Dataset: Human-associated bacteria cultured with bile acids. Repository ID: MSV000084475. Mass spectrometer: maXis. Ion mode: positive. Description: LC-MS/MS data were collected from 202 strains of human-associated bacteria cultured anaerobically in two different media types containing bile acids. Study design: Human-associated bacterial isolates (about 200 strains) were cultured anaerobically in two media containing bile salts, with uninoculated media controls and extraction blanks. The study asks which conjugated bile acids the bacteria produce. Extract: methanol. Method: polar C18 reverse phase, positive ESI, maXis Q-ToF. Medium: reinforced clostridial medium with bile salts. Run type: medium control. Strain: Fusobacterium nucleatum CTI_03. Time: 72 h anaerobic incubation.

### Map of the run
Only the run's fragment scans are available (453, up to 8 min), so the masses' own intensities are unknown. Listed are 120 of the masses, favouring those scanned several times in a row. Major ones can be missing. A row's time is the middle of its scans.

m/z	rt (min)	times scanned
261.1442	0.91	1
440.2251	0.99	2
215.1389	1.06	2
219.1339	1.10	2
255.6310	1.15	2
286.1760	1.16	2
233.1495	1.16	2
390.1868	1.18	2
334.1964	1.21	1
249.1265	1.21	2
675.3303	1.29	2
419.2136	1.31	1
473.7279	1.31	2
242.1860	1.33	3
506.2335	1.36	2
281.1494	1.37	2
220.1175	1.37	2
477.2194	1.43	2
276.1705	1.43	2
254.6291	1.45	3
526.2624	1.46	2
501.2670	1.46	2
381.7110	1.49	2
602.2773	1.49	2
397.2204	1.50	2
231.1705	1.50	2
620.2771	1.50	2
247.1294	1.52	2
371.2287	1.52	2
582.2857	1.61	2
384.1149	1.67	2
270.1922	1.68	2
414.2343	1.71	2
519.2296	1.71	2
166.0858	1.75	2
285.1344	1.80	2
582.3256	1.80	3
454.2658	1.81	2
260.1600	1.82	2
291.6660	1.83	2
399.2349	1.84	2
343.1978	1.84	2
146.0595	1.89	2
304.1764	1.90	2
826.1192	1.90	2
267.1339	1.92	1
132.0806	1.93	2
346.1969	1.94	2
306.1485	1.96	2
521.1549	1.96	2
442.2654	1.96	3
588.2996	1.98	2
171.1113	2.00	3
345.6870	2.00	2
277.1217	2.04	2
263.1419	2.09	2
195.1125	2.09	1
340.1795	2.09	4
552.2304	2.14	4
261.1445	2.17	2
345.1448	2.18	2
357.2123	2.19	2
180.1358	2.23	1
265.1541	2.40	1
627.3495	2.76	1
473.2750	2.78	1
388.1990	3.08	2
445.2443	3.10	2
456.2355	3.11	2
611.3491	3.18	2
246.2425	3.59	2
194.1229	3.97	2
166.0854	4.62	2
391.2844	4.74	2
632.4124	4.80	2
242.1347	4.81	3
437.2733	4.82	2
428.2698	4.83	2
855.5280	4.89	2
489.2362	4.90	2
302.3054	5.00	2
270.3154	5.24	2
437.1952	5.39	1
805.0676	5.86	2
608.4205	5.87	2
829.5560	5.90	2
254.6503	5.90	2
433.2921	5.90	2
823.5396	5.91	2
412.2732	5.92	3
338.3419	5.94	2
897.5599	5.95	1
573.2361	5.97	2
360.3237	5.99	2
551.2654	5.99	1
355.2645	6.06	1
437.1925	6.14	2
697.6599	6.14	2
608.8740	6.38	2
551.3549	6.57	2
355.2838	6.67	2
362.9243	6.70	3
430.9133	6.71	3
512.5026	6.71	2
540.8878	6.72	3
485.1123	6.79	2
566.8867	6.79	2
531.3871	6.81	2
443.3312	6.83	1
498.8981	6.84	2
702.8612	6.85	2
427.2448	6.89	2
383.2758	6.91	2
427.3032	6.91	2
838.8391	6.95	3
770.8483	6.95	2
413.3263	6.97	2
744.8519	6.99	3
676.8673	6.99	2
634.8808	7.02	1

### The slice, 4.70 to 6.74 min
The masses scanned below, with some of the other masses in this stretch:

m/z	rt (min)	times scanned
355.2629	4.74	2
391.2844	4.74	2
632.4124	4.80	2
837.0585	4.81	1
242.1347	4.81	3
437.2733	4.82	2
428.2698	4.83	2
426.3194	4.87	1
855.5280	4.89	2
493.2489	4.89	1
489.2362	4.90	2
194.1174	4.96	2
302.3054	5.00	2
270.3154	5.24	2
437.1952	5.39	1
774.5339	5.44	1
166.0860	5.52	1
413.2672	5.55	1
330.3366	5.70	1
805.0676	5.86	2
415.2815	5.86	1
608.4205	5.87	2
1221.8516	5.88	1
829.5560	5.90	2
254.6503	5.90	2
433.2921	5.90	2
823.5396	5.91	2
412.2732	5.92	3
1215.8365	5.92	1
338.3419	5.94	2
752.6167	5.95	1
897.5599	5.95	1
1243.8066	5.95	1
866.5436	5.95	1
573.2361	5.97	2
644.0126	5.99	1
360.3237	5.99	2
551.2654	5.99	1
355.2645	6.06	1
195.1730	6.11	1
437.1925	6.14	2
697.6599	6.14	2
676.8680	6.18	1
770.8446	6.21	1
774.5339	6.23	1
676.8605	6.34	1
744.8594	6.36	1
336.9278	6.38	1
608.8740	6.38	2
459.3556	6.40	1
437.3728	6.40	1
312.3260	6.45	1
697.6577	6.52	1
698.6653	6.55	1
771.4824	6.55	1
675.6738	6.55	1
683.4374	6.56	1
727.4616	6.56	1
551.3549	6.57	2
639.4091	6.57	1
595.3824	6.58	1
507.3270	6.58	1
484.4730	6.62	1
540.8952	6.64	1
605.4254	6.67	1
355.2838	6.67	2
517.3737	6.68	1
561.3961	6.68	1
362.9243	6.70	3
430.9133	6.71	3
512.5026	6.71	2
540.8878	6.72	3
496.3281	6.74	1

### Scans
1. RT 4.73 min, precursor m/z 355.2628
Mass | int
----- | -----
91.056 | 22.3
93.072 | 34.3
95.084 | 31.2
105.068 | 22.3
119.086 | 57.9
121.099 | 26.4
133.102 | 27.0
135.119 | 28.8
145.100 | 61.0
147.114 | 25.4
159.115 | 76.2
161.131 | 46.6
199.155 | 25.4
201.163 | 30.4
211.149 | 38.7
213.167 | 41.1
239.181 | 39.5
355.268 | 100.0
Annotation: No formula scored well. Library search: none.

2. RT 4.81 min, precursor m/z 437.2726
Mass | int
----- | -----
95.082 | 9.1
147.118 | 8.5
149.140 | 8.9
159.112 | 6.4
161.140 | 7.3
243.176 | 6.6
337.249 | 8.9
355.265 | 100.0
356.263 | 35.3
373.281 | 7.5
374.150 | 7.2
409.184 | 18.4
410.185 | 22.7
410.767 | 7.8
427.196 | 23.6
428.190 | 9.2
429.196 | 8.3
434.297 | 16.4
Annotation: Best ion formula, uncertain: C25H41O4S+. A better scan would help confirm this. Some main peaks are unassigned, so the spectrum may be mixed.

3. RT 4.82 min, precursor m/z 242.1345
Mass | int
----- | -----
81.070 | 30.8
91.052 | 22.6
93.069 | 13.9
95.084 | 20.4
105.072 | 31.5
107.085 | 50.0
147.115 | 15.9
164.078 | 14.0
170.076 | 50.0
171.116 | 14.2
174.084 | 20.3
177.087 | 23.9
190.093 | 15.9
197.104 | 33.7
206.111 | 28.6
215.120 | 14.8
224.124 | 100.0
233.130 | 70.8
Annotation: Precursor loses H2O to 224.124. Fragments with one fitting formula: 81.070 C6H9+. No formula scored well. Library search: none.

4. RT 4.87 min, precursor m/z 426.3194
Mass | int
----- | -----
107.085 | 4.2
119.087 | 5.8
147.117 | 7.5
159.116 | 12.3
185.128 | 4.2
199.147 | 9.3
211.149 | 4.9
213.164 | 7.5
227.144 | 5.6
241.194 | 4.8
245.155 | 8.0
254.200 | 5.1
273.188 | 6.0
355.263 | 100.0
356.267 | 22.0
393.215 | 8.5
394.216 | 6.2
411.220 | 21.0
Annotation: Tentatively cholic acid, CC(CCC(=O)O)C1CCC2C3C(O)CC4CC(O)CCC4(C)C3CC(O)C12C or a related isomer (C24H40O5, [M+NH4]+). Another ion of the same compound would help confirm this. Confidence 0.61.
Fragment ions: 107.085 = C8H11+ | 147.117 = C11H15+ | 159.116 = C12H15+ | 199.147 = C15H19+ | 213.164 = C16H21+ | 355.263 = C24H35O2+

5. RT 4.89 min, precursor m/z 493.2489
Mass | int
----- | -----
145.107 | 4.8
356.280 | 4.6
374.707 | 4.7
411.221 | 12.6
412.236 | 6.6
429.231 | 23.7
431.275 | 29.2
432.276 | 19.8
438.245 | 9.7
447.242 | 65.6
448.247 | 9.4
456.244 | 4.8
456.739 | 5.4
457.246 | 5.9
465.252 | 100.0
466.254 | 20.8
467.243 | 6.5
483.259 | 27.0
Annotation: Precursor loses CO to 465.252, CH2O2 to 447.242, CH2O2 + H2O to 429.231. Candidate ion formulas, none certain: C24H37N4O5S+, score 0.10. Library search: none.

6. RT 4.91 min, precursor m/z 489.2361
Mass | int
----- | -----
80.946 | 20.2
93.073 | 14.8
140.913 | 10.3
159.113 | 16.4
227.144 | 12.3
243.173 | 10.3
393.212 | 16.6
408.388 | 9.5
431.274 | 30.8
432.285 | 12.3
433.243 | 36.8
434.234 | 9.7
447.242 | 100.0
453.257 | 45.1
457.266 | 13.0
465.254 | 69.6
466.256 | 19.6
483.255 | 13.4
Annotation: Precursor loses HCl to 453.257. No formula scored well. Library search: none.

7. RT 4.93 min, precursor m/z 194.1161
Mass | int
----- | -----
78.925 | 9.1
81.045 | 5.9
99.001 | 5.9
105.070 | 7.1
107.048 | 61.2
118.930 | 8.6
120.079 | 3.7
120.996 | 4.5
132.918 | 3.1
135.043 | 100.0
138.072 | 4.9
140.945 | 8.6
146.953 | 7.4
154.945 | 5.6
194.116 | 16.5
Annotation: Precursor loses C3H9N to 135.043. Fragments with one fitting formula: 105.070 C8H9+. No formula scored well. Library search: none.

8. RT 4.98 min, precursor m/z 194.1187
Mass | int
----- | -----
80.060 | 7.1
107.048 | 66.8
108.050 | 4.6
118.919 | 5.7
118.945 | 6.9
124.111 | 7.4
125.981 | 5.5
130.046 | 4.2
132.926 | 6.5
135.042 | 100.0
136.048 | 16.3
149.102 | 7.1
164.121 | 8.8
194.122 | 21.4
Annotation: Best ion formula, uncertain: C11H16NO2+. A better scan would help confirm this. Some main peaks are unassigned, so the spectrum may be mixed.

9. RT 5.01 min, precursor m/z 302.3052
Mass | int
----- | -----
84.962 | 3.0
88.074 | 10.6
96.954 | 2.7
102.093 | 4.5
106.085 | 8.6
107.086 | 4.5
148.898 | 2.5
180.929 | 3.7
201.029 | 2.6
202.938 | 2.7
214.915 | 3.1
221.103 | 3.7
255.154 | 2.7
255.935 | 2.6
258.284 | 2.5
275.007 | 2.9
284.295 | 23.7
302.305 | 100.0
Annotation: C18H40NO2+; most likely C18H39NO2 as [M+H]+. No structure assigned.

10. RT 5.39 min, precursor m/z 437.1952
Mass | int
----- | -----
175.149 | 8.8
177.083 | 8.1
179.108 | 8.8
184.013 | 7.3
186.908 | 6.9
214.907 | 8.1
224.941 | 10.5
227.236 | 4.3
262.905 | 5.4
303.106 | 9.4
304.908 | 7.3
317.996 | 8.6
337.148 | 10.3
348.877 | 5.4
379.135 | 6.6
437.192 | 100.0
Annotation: Best ion formula, uncertain: C24H30NaO6+. A better scan would help confirm this.

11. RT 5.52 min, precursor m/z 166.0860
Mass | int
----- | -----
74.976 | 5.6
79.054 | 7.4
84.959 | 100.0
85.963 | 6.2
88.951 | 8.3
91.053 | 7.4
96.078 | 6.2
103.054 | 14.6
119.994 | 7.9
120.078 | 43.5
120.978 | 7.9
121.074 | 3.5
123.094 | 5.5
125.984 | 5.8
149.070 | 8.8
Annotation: The ion is C9H12NO2+. A better scan would help confirm this. Some main peaks are unassigned, so the spectrum may be mixed.

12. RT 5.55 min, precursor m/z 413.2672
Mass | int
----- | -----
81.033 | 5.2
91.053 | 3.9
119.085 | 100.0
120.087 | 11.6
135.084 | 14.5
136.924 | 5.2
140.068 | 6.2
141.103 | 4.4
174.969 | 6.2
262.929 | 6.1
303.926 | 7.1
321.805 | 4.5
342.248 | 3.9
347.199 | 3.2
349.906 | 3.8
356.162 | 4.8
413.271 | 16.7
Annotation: Tentatively 7alpha-hydroxy-3-oxo-5beta-cholan-24-oate, CC(CCC(=O)O)C1CCC2C3C(O)CC4CC(=O)CCC4(C)C3CCC12C or a related isomer (C24H38O4, [M+Na]+). A better scan would help confirm this. Confidence 0.53.
Fragment ions: 81.033 = C5H5O+ | 119.085 = C9H11+
Structure candidates for C24H38O4 [M+Na]+, most likely first: 7alpha-hydroxy-3-oxo-5beta-cholan-24-oate, CC(CCC(=O)O)C1CCC2C3C(O)CC4CC(=O)CCC4(C)C3CCC12C (0.19) | CC(CCC(=O)O)C1CCC2C3CC(=O)C4CC(O)CCC4(C)C3CCC12C (0.12) | Apocholic acid, CC(CCC(=O)O)C1CCC2=C3CCC4CC(O)CCC4(C)C3CC(O)C21C (0.10) | 3beta-Hydroxy-11-oxo-5beta-cholan-24-oic Acid, CC(CCC(=O)O)C1CCC2C3CCC4CC(O)CCC4(C)C3C(=O)CC12C (0.05) | none of these (0.54)

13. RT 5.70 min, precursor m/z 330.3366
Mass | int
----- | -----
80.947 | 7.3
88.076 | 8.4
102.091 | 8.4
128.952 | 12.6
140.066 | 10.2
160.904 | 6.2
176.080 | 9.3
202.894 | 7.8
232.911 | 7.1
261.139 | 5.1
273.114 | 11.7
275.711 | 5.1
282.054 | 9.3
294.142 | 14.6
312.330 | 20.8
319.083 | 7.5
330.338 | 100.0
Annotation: The ion is C20H44NO2+. A better scan would help confirm this.

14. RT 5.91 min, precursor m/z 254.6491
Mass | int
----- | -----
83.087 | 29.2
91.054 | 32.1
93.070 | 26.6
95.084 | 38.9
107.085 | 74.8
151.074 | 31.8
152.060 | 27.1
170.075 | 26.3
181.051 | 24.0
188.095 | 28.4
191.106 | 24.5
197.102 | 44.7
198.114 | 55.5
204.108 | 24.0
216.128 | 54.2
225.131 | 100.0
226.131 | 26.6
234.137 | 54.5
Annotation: No formula scored well. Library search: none.

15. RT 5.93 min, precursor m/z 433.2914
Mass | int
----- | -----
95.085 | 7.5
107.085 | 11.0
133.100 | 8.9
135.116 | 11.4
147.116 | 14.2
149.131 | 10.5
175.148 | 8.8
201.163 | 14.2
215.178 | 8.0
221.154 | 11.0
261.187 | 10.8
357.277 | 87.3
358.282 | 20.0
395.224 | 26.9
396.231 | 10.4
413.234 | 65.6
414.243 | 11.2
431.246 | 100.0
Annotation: The ion is C24H42NaO5+. Another ion of the same compound would help confirm this.

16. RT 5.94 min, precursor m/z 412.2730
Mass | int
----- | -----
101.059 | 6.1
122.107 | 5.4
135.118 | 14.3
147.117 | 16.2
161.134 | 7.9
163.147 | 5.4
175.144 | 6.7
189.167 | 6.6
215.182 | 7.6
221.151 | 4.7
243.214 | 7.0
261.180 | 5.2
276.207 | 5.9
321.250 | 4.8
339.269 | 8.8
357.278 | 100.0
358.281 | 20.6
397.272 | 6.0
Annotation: Fragments with one fitting formula: 163.147 C12H19+, 147.117 C11H15+. No formula scored well. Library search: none.

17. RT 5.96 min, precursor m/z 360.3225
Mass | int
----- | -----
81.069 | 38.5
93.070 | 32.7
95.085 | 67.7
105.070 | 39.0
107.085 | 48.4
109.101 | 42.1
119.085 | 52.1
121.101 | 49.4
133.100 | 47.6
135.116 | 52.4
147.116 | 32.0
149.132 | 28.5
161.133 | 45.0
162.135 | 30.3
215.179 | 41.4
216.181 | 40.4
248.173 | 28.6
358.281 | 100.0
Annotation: The ion is C22H43NNaO+. Another ion of the same compound would help confirm this.

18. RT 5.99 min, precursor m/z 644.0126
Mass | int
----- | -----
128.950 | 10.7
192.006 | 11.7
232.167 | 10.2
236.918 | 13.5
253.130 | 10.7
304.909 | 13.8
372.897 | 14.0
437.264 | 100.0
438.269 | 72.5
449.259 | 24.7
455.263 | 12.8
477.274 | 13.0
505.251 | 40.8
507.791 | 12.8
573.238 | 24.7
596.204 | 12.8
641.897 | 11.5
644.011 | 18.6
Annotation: No formula scored well. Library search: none.

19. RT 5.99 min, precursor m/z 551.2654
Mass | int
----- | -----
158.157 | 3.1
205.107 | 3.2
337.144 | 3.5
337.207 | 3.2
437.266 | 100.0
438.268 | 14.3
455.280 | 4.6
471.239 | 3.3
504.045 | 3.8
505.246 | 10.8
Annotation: Best ion formula, uncertain: C30H40NaO8+. A better scan would help confirm this. Confidence 0.64.
Fragment ions: 455.280 = C28H39O5+ (loss of C2HNaO3)

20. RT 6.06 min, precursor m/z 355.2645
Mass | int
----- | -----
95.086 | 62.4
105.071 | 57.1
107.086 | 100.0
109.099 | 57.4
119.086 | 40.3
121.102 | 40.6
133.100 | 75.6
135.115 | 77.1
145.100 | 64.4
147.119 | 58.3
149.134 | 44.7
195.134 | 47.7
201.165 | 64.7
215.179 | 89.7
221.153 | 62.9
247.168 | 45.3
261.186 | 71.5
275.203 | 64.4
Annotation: The ion is C24H35O2+. A better scan would help confirm this.

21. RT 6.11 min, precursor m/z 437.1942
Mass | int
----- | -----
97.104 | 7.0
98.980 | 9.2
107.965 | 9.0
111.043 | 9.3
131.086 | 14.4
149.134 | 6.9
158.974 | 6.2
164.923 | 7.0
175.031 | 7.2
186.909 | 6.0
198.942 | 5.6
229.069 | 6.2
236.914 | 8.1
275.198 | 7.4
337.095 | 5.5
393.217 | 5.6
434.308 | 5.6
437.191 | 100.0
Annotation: Best ion formula, uncertain: C24H30NaO6+. A better scan would help confirm this.

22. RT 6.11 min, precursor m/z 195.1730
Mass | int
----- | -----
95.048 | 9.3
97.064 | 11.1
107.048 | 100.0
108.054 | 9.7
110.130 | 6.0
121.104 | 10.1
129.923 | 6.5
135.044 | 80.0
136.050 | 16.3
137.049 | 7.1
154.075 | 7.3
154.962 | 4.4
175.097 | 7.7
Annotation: Best ion formula, uncertain: C13H23O+.

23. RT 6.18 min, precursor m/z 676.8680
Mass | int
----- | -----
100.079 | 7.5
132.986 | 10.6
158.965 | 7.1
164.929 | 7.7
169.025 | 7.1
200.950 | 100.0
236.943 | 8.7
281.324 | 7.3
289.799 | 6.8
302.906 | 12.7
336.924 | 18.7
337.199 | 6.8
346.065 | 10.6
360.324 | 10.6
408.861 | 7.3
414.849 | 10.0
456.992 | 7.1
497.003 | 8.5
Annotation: Reads as inorganic or metal-containing ion. Confidence 0.65.

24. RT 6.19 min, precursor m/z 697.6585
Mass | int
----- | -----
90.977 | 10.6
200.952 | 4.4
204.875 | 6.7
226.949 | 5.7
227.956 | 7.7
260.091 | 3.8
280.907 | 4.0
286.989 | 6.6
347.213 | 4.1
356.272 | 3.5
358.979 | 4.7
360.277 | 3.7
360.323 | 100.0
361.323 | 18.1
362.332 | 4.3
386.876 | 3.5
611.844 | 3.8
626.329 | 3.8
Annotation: The ion is C44H86N2NaO2+. A better scan would help confirm this. Confidence 0.96.

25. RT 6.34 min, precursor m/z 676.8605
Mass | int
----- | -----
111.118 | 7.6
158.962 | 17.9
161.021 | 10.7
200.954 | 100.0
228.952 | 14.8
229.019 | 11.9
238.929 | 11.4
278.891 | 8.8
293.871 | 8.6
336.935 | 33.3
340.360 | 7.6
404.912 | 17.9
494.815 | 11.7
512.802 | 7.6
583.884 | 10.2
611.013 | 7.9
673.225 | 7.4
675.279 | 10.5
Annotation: Reads as inorganic or metal-containing ion. Confidence 0.65.

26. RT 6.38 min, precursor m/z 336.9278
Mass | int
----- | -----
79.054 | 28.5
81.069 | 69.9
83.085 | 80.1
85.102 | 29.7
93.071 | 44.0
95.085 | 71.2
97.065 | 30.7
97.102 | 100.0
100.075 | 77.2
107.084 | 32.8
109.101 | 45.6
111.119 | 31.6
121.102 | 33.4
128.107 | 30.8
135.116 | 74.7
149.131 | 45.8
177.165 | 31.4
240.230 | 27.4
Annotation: Fragments with one fitting formula: 135.116 C10H15+, 128.107 C7H14NO+, 121.102 C9H13+, 109.101 C8H13+, 97.102 C7H13+, 97.065 C6H9O+, 95.085 C7H11+, 85.102 C6H13+, 83.085 C6H11+, 81.069 C6H9+, 79.054 C6H7+. No formula scored well. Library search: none.

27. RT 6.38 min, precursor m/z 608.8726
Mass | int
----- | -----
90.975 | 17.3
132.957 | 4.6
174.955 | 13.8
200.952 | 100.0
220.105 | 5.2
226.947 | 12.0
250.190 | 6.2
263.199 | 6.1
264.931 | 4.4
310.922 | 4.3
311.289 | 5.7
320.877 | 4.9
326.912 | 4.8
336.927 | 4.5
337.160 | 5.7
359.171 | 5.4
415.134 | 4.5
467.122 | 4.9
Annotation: Reads as inorganic or metal-containing ion. A better scan would help confirm this. Confidence 0.68.

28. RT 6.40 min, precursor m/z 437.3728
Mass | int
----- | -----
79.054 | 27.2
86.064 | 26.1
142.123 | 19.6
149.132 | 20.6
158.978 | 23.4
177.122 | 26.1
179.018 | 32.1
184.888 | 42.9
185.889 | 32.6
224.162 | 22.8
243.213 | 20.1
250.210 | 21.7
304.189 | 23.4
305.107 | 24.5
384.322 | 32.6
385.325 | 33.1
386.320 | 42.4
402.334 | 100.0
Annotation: Best ion formula, uncertain: C26H49N2O3+.

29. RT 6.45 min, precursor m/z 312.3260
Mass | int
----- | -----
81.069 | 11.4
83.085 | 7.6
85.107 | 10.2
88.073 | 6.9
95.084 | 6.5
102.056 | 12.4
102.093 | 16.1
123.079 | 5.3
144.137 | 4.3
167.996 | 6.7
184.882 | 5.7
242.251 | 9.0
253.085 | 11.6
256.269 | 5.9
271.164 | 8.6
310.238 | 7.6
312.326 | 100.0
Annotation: Best ion formula, uncertain: C20H42NO+. A better scan would help confirm this.

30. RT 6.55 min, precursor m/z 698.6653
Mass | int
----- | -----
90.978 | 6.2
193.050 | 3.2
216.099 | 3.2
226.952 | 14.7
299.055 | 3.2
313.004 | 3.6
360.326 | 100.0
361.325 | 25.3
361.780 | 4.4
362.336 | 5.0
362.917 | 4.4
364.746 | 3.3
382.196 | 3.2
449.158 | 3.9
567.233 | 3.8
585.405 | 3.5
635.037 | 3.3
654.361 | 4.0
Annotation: Best ion formula, uncertain: C44H86N2NaO2+. The selected precursor is its M+1 isotope peak. Confidence 0.58.

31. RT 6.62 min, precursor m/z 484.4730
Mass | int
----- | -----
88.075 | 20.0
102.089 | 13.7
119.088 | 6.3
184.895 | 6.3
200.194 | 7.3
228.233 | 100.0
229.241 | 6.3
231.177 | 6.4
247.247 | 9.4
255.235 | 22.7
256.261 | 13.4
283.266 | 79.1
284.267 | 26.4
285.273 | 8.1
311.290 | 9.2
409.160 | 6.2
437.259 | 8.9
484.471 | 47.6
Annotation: The ion is C30H62NO3+. A better scan would help confirm this.

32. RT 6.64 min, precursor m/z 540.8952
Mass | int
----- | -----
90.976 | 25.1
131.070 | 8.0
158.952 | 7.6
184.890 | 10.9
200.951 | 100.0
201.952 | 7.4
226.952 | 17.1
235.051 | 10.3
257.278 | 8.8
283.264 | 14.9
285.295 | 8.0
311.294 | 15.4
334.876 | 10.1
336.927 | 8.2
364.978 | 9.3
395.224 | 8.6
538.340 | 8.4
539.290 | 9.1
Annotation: Reads as inorganic or metal-containing ion. A better scan would help confirm this. Confidence 0.73.

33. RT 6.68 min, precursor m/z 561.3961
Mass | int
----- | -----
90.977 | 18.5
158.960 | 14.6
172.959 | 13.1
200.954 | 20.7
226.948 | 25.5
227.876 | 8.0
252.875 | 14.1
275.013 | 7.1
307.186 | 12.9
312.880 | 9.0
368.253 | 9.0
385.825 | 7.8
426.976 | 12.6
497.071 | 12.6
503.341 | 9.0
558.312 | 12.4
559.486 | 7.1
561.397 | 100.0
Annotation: Best ion formula, uncertain: C28H58NaO9+. A better scan would help confirm this.

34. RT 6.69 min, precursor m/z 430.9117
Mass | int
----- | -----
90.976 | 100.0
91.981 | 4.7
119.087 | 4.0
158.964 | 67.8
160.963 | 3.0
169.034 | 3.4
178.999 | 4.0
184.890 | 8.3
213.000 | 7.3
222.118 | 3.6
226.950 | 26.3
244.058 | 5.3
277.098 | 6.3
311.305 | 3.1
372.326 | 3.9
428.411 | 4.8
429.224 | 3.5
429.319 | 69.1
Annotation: Reads as salt cluster ion. Confidence 0.84.

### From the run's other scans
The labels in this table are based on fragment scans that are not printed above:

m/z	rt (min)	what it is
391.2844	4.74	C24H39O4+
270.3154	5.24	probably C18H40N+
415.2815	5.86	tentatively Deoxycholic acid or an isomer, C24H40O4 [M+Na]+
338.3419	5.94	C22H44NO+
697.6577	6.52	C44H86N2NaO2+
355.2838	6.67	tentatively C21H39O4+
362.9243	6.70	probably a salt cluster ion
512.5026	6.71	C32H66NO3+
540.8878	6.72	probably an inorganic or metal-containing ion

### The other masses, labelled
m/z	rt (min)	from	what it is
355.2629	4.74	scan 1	unknown
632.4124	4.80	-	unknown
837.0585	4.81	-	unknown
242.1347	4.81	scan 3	unknown
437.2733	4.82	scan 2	tentatively C25H41O4S+ (the spectrum may be mixed)
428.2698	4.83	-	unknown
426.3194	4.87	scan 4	tentatively cholic acid or an isomer, C24H40O5 [M+NH4]+
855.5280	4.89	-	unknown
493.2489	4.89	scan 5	unknown
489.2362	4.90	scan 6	unknown
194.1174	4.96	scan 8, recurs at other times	tentatively C11H16NO2+ (the spectrum may be mixed) (perhaps background, or a peak's tail)
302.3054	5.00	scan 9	probably C18H39NO2 [M+H]+
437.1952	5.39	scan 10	tentatively C24H30NaO6+
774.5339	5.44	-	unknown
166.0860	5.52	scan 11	probably C9H12NO2+ (the spectrum may be mixed)
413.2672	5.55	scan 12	tentatively 7alpha-hydroxy-3-oxo-5beta-cholan-24-oate or an isomer, C24H38O4 [M+Na]+
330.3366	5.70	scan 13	probably C20H44NO2+
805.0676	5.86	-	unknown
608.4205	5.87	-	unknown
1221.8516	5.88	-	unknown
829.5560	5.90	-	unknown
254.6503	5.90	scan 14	unknown
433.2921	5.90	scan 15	probably C24H42NaO5+
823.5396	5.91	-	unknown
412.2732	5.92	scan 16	unknown
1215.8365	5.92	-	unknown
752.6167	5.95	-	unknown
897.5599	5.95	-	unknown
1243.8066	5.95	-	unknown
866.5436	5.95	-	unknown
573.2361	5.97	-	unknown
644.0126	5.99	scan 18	unknown
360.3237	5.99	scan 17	probably C22H43NNaO+
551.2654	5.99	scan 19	tentatively C30H40NaO8+
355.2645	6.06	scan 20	probably C24H35O2+
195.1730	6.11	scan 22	tentatively C13H23O+
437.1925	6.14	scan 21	tentatively C24H30NaO6+
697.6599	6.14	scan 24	probably C44H86N2NaO2+
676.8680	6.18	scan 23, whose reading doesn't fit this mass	unknown
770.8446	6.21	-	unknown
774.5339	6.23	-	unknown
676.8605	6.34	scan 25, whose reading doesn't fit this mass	unknown
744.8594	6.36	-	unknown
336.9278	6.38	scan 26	unknown
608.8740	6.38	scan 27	probably an inorganic or metal-containing ion
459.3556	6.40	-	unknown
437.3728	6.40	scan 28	tentatively C26H49N2O3+
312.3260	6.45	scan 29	tentatively C20H42NO+
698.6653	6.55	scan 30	perhaps an isotope peak of C44H86N2NaO2+
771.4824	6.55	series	likely a PEG-type polymer or detergent, one of a series 44.026 Da apart in neutral mass
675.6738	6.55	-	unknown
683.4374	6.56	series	likely a PEG-type polymer or detergent, one of a series 44.026 Da apart in neutral mass
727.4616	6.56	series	likely a PEG-type polymer or detergent, one of a series 44.026 Da apart in neutral mass
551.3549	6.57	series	likely a PEG-type polymer or detergent, one of a series 44.026 Da apart in neutral mass
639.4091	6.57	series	likely a PEG-type polymer or detergent, one of a series 44.026 Da apart in neutral mass
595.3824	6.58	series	likely a PEG-type polymer or detergent, one of a series 44.026 Da apart in neutral mass
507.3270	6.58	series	likely a PEG-type polymer or detergent, one of a series 44.026 Da apart in neutral mass
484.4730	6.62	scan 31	probably C30H62NO3+
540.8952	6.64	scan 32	probably an inorganic or metal-containing ion
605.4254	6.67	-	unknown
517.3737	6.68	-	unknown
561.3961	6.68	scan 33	tentatively C28H58NaO9+
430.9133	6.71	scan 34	probably a salt cluster ion
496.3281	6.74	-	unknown